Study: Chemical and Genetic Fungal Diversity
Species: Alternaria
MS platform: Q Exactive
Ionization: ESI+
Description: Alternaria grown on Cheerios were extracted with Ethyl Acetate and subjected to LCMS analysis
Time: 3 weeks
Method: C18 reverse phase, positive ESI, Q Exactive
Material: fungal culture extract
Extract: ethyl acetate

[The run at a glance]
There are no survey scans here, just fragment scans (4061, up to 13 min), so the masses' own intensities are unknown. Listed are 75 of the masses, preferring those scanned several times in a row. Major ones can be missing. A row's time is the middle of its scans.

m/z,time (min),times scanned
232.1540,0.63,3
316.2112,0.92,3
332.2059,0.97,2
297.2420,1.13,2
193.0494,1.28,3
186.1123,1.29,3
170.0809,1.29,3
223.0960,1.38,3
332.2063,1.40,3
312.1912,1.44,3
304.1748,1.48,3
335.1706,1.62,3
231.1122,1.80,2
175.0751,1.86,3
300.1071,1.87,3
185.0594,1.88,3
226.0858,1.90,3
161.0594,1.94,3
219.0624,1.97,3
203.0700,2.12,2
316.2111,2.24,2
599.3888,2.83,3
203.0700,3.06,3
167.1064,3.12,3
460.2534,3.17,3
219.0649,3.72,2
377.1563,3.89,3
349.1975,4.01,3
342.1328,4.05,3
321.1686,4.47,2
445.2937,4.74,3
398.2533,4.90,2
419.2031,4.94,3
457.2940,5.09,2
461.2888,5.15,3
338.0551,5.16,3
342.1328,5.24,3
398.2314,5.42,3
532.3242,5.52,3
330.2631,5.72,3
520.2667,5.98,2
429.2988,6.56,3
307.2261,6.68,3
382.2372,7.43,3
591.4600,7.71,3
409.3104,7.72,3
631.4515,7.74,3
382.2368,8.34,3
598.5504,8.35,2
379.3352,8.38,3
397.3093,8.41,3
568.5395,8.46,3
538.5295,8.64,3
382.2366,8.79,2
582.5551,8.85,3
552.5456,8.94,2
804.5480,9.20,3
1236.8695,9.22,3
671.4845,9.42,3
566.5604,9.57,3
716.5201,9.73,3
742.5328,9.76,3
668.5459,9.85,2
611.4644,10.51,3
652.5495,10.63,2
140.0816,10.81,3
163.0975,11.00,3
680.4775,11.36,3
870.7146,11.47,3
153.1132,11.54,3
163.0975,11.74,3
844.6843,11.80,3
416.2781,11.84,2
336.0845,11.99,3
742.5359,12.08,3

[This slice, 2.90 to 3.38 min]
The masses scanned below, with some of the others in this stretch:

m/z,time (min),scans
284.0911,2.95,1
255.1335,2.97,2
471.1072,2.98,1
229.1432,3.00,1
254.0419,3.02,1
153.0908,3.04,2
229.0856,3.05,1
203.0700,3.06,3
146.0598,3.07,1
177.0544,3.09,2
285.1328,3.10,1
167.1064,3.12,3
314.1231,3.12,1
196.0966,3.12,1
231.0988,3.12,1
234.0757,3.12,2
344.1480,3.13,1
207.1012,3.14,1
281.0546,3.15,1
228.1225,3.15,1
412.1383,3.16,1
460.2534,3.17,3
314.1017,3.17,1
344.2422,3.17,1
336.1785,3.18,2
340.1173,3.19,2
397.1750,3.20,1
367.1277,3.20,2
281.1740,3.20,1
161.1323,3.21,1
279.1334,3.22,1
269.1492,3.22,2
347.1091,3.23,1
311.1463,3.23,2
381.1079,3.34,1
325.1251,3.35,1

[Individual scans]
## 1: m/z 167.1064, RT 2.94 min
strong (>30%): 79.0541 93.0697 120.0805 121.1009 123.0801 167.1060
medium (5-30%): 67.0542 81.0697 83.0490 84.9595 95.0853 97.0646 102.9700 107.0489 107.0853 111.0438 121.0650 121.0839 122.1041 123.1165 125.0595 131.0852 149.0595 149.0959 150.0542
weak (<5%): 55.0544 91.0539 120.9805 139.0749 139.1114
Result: Mass differences fit H2O to 149.0959, C3H6 to 125.0595, CO2 to 123.1165, C2H4O2 to 107.0853. By mass alone: 149.0959 C10H13O+, 125.0595 C7H9O2+, 123.1165 C9H15+, 123.0801 C8H11O+, 121.0650 C8H9O+, 120.0805 C8H10N+, 111.0438 C6H7O2+, 107.0853 C8H11+, 107.0489 C7H7O+, 97.0646 C6H9O+, 95.0853 C7H11+, 93.0697 C7H9+, 83.0490 C5H7O+, 81.0697 C6H9+, 79.0541 C6H7+, 67.0542 C5H7+. Often a marker: 120.0805 (phenylalanine immonium); isomers are possible.

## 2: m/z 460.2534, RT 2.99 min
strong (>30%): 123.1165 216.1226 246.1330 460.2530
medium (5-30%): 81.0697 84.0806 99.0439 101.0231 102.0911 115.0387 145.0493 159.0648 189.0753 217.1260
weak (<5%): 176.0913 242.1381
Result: Ion formula probably C22H38NO9+. (p = 0.87).
Peaks: 460.2530 = precursor; 246.1330 = C11H20NO5+; 242.1381 = C12H20NO4+; 216.1226 = C10H18NO4+; 189.0753 = C8H13O5+; 176.0913 = C7H14NO4+; 159.0648 = C7H11O4+; 145.0493 = C6H9O4+; 123.1165 = C9H15+; 115.0387 = C5H7O3+; 102.0911 = C5H12NO+; 101.0231 = C4H5O3+; 99.0439 = C5H7O2+; 84.0806 = C5H10N+; 81.0697 = C6H9+

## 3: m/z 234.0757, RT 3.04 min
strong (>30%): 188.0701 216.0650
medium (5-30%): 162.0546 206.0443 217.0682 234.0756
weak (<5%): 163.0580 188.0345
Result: C12H12NO4+; most likely C12H11NO4 as [M+H]+. No structure assigned. (p = 0.97).
Peaks: 234.0756 = precursor; 216.0650 = C12H10NO3+ loss of H2O; 206.0443 = C10H8NO4+ loss of C2H4; 188.0701 = C11H10NO2+ loss of CH2O2; 188.0345 = C10H6NO3+ loss of C2H6O; 162.0546 = C9H8NO2+ loss of C3H4O2

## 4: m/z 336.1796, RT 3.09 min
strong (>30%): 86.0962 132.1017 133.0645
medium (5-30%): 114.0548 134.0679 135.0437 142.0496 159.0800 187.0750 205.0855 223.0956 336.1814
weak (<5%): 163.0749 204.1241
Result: The ion is C18H26NO5+. (p = 0.99). Class: Carboxylic acids and derivatives.
Peaks: 336.1814 = precursor; 223.0956 = C12H15O4+ loss of C6H11NO; 205.0855 = C12H13O3+ loss of C6H13NO2; 187.0750 = C12H11O2+ loss of C6H15NO3; 163.0749 = C10H11O2+ loss of C8H15NO3; 159.0800 = C11H11O+ loss of C7H15NO4; 142.0496 = C6H8NO3+ loss of C12H18O2; 135.0437 = C8H7O2+; 133.0645 = C9H9O+; 132.1017 = C6H14NO2+; 114.0548 = C5H8NO2+; 86.0962 = C5H12N+

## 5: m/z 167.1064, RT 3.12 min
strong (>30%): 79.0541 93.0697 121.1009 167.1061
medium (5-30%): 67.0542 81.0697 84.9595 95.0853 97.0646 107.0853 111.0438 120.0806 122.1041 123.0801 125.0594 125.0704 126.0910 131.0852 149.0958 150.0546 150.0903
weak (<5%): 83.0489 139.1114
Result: The ion is C10H15O2+. (p = 1.00).
Peaks: 167.1061 = precursor; 149.0958 = C10H13O+ loss of H2O; 139.1114 = C9H15O+ loss of CO; 131.0852 = C10H11+ loss of 2 H2O; 125.0594 = C7H9O2+ loss of C3H6; 123.0801 = C8H11O+ loss of C2H4O; 111.0438 = C6H7O2+ loss of C4H8; 107.0853 = C8H11+ loss of C2H4O2; 97.0646 = C6H9O+ loss of C4H6O; 95.0853 = C7H11+ loss of C3H4O2; 93.0697 = C7H9+ loss of C3H6O2; 83.0489 = C5H7O+ loss of C5H8O; 81.0697 = C6H9+ loss of C4H6O2; 79.0541 = C6H7+ loss of C4H8O2; 67.0542 = C5H7+ loss of C5H8O2

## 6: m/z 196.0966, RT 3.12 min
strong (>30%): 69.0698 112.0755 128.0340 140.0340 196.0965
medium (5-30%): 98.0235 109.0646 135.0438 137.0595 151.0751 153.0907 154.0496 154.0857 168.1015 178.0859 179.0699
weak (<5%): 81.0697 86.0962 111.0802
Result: The ion is C10H14NO3+. (p = 0.99).
Peaks: 196.0965 = precursor; 179.0699 = C10H11O3+ loss of NH3; 178.0859 = C10H12NO2+ loss of H2O; 168.1015 = C9H14NO2+ loss of CO; 154.0857 = C8H12NO2+ loss of C2H2O; 154.0496 = C7H8NO3+ loss of C3H6; 153.0907 = C9H13O2+ loss of HNCO; 151.0751 = C9H11O2+ loss of CH3NO; 140.0340 = C6H6NO3+ loss of C4H8; 137.0595 = C8H9O2+ loss of C2H5NO; 135.0438 = C8H7O2+ loss of C2H7NO; 128.0340 = C5H6NO3+ loss of C5H8; 112.0755 = C6H10NO+ loss of C4H4O2; 111.0802 = C7H11O+ loss of C3H3NO2; 109.0646 = C7H9O+ loss of C3H5NO2; 98.0235 = C4H4NO2+ loss of C6H10O; 81.0697 = C6H9+ loss of C4H5NO3; 69.0698 = C5H9+ loss of C5H5NO3

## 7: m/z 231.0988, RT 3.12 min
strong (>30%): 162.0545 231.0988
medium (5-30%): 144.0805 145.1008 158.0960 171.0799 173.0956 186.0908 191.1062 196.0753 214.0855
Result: The ion is C12H16NaO3+. Another ion of the same compound would help confirm this. Much of the strong signal is not assigned to this ion.

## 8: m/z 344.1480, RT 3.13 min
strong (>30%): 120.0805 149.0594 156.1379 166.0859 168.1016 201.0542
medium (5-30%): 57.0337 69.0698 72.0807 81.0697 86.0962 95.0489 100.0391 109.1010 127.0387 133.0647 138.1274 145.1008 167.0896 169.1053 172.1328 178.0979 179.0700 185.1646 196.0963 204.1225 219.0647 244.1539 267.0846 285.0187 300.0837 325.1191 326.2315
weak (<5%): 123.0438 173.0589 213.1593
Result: Ion formula probably C19H22NO5+. (p = 0.59).
Peaks: 219.0647 = C12H11O4+ loss of C7H11NO; 201.0542 = C12H9O3+ loss of C7H13NO2; 196.0963 = C10H14NO3+ loss of C9H8O2; 179.0700 = C10H11O3+ loss of C9H11NO2; 173.0589 = C11H9O2+ loss of C8H13NO3; 168.1016 = C9H14NO2+ loss of C10H8O3; 166.0859 = C9H12NO2+ loss of C10H10O3; 149.0594 = C9H9O2+ loss of C10H13NO3; 145.1008 = C11H13+ loss of C8H9NO5; 138.1274 = C9H16N+; 133.0647 = C9H9O+; 127.0387 = C6H7O3+; 123.0438 = C7H7O2+; 120.0805 = C8H10N+; 109.1010 = C8H13+; 100.0391 = C4H6NO2+; 95.0489 = C6H7O+; 86.0962 = C5H12N+; 81.0697 = C6H9+; 72.0807 = C4H10N+; 69.0698 = C5H9+; 57.0337 = C3H5O+

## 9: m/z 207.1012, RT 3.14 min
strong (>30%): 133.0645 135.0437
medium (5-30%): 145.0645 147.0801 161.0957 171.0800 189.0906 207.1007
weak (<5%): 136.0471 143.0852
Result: The ion is C12H15O3+. (p = 1.00).
Peaks: 207.1007 = precursor; 189.0906 = C12H13O2+ loss of H2O; 171.0800 = C12H11O+ loss of 2 H2O; 161.0957 = C11H13O+ loss of CH2O2; 147.0801 = C10H11O+ loss of C2H4O2; 145.0645 = C10H9O+ loss of C2H6O2; 143.0852 = C11H11+ loss of CH2O2 + H2O; 135.0437 = C8H7O2+ loss of C4H8O; 133.0645 = C9H9O+ loss of C3H6O2

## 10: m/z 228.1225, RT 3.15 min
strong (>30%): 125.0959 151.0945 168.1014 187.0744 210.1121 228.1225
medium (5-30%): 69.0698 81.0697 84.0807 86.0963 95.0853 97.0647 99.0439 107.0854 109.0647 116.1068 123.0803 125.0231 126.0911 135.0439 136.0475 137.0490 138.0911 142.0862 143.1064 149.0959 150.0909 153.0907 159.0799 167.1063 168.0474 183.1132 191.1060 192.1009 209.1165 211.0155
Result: The ion is C11H18NO4+. (p = 0.98).
Peaks: 228.1225 = precursor; 210.1121 = C11H16NO3+ loss of H2O; 192.1009 = C11H14NO2+ loss of 2 H2O; 168.1014 = C9H14NO2+ loss of C2H4O2; 167.1063 = C10H15O2+ loss of CH3NO2; 153.0907 = C9H13O2+ loss of C2H5NO2; 150.0909 = C9H12NO+ loss of C2H6O3; 149.0959 = C10H13O+ loss of CH5NO3; 143.1064 = C8H15O2+ loss of C3H3NO2; 142.0862 = C7H12NO2+ loss of C4H6O2; 138.0911 = C8H12NO+ loss of C3H6O3; 135.0439 = C8H7O2+; 126.0911 = C7H12NO+ loss of C4H6O3; 125.0959 = C8H13O+ loss of C3H5NO3; 125.0231 = C6H5O3+ loss of C5H13NO; 123.0803 = C8H11O+ loss of C3H7NO3; 116.1068 = C6H14NO+ loss of C5H4O3; 109.0647 = C7H9O+ loss of C4H9NO3; 107.0854 = C8H11+ loss of C3H7NO4; 99.0439 = C5H7O2+ loss of C6H11NO2; 97.0647 = C6H9O+ loss of C5H9NO3; 95.0853 = C7H11+ loss of C4H7NO4; 86.0963 = C5H12N+ loss of C6H6O4; 84.0807 = C5H10N+ loss of C6H8O4; 81.0697 = C6H9+ loss of C5H9NO4; 69.0698 = C5H9+ loss of C6H9NO4

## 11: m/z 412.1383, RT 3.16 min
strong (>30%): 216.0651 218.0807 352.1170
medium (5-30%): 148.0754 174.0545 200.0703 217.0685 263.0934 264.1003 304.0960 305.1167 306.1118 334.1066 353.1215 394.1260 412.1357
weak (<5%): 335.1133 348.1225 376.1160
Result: C22H22NO7+; most likely C22H21NO7 as [M+H]+. No structure assigned. (p = 0.91).
Peaks: 412.1357 = precursor; 376.1160 = C22H18NO5+ loss of 2 H2O; 352.1170 = C20H18NO5+ loss of C2H4O2; 348.1225 = C21H18NO4+ loss of CH2O2 + H2O; 334.1066 = C20H16NO4+ loss of C2H6O3; 306.1118 = C19H16NO3+ loss of C3H6O4; 305.1167 = C20H17O3+ loss of C2H5NO4; 304.0960 = C19H14NO3+ loss of C3H8O4; 263.0934 = C17H13NO2+•; 218.0807 = C12H12NO3+ loss of C10H10O4; 216.0651 = C12H10NO3+ loss of C10H12O4; 200.0703 = C12H10NO2+; 174.0545 = C10H8NO2+; 148.0754 = C9H10NO+

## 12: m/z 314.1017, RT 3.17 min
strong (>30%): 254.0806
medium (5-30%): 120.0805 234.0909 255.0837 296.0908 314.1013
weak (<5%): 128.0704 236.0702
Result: C17H16NO5+; most likely C17H15NO5 as [M+H]+. No structure assigned. (p = 0.74).
Peaks: 314.1013 = precursor; 296.0908 = C17H14NO4+ loss of H2O; 254.0806 = C15H12NO3+ loss of C2H4O2; 236.0702 = C15H10NO2+ loss of C2H6O3; 234.0909 = C16H12NO+ loss of CH4O4; 128.0704 = C6H10NO2+ loss of C11H6O3; 120.0805 = C8H10N+ loss of C9H6O5

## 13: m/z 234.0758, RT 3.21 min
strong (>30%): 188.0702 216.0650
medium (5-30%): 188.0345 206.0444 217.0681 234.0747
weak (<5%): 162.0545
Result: C12H12NO4+; most likely C12H11NO4 as [M+H]+. No structure assigned. (p = 0.97).
Peaks: 234.0747 = precursor; 216.0650 = C12H10NO3+ loss of H2O; 206.0444 = C10H8NO4+ loss of C2H4; 188.0702 = C11H10NO2+ loss of CH2O2; 188.0345 = C10H6NO3+ loss of C2H6O; 162.0545 = C9H8NO2+ loss of C3H4O2

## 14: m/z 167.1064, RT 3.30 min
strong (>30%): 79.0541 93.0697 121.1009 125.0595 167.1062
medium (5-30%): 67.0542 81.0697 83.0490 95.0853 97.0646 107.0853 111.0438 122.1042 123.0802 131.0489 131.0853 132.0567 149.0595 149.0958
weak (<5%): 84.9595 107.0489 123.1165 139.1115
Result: The ion is C10H15O2+. (p = 1.00).
Peaks: 167.1062 = precursor; 149.0958 = C10H13O+ loss of H2O; 139.1115 = C9H15O+ loss of CO; 131.0853 = C10H11+ loss of 2 H2O; 125.0595 = C7H9O2+ loss of C3H6; 123.1165 = C9H15+ loss of CO2; 123.0802 = C8H11O+ loss of C2H4O; 111.0438 = C6H7O2+ loss of C4H8; 107.0853 = C8H11+ loss of C2H4O2; 107.0489 = C7H7O+ loss of C3H8O; 97.0646 = C6H9O+ loss of C4H6O; 95.0853 = C7H11+ loss of C3H4O2; 93.0697 = C7H9+ loss of C3H6O2; 83.0490 = C5H7O+ loss of C5H8O; 81.0697 = C6H9+ loss of C4H6O2; 79.0541 = C6H7+ loss of C4H8O2; 67.0542 = C5H7+ loss of C5H8O2

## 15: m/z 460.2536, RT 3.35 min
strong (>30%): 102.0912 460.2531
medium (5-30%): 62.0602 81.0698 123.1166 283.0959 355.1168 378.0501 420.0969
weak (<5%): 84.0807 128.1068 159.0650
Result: C22H38NO9+; most likely C22H37NO9 as [M+H]+. No structure assigned. This scan alone may not settle the call. (p = 0.74).
Structure candidates for C22H37NO9 [M+H]+, most likely first: COC(=O)CCC(=O)OCCOC(=O)CCC(=O)OCCN1C(C)(C)CC(O)CC1(C)C (in silico), p=0.13; something else, p=0.87
Peaks: 460.2531 = precursor; 159.0650 = C7H11O4+; 128.1068 = C7H14NO+; 123.1166 = C9H15+; 102.0912 = C5H12NO+; 84.0807 = C5H10N+; 81.0698 = C6H9+; 62.0602 = C2H8NO+

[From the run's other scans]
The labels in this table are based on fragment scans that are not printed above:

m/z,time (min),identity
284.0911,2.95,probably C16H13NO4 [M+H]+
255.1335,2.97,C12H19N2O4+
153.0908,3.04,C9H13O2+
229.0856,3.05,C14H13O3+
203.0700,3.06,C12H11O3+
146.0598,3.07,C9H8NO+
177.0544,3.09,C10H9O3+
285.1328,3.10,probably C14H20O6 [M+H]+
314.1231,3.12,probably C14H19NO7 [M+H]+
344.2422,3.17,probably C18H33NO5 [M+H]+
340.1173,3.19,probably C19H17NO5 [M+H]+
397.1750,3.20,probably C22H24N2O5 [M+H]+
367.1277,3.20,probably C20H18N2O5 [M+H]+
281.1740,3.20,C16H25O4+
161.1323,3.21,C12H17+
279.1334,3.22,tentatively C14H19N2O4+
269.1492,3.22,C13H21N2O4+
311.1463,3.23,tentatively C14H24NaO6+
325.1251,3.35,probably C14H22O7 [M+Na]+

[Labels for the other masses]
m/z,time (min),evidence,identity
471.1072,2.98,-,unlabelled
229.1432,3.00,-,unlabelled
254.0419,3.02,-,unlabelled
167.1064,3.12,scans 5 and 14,C10H15O2+
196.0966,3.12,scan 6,C10H14NO3+
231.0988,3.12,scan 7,probably C12H16NaO3+ (the spectrum may be mixed)
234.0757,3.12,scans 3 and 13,probably C12H11NO4 [M+H]+
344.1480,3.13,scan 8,tentatively C19H22NO5+
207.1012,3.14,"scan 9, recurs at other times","C12H15O3+ (perhaps background, or a peak's tail)"
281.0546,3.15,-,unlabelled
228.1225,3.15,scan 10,C11H18NO4+
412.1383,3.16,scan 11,probably C22H21NO7 [M+H]+
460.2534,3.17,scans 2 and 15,probably C22H37NO9 [M+H]+
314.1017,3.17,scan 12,probably C17H15NO5 [M+H]+
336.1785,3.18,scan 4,C18H26NO5+
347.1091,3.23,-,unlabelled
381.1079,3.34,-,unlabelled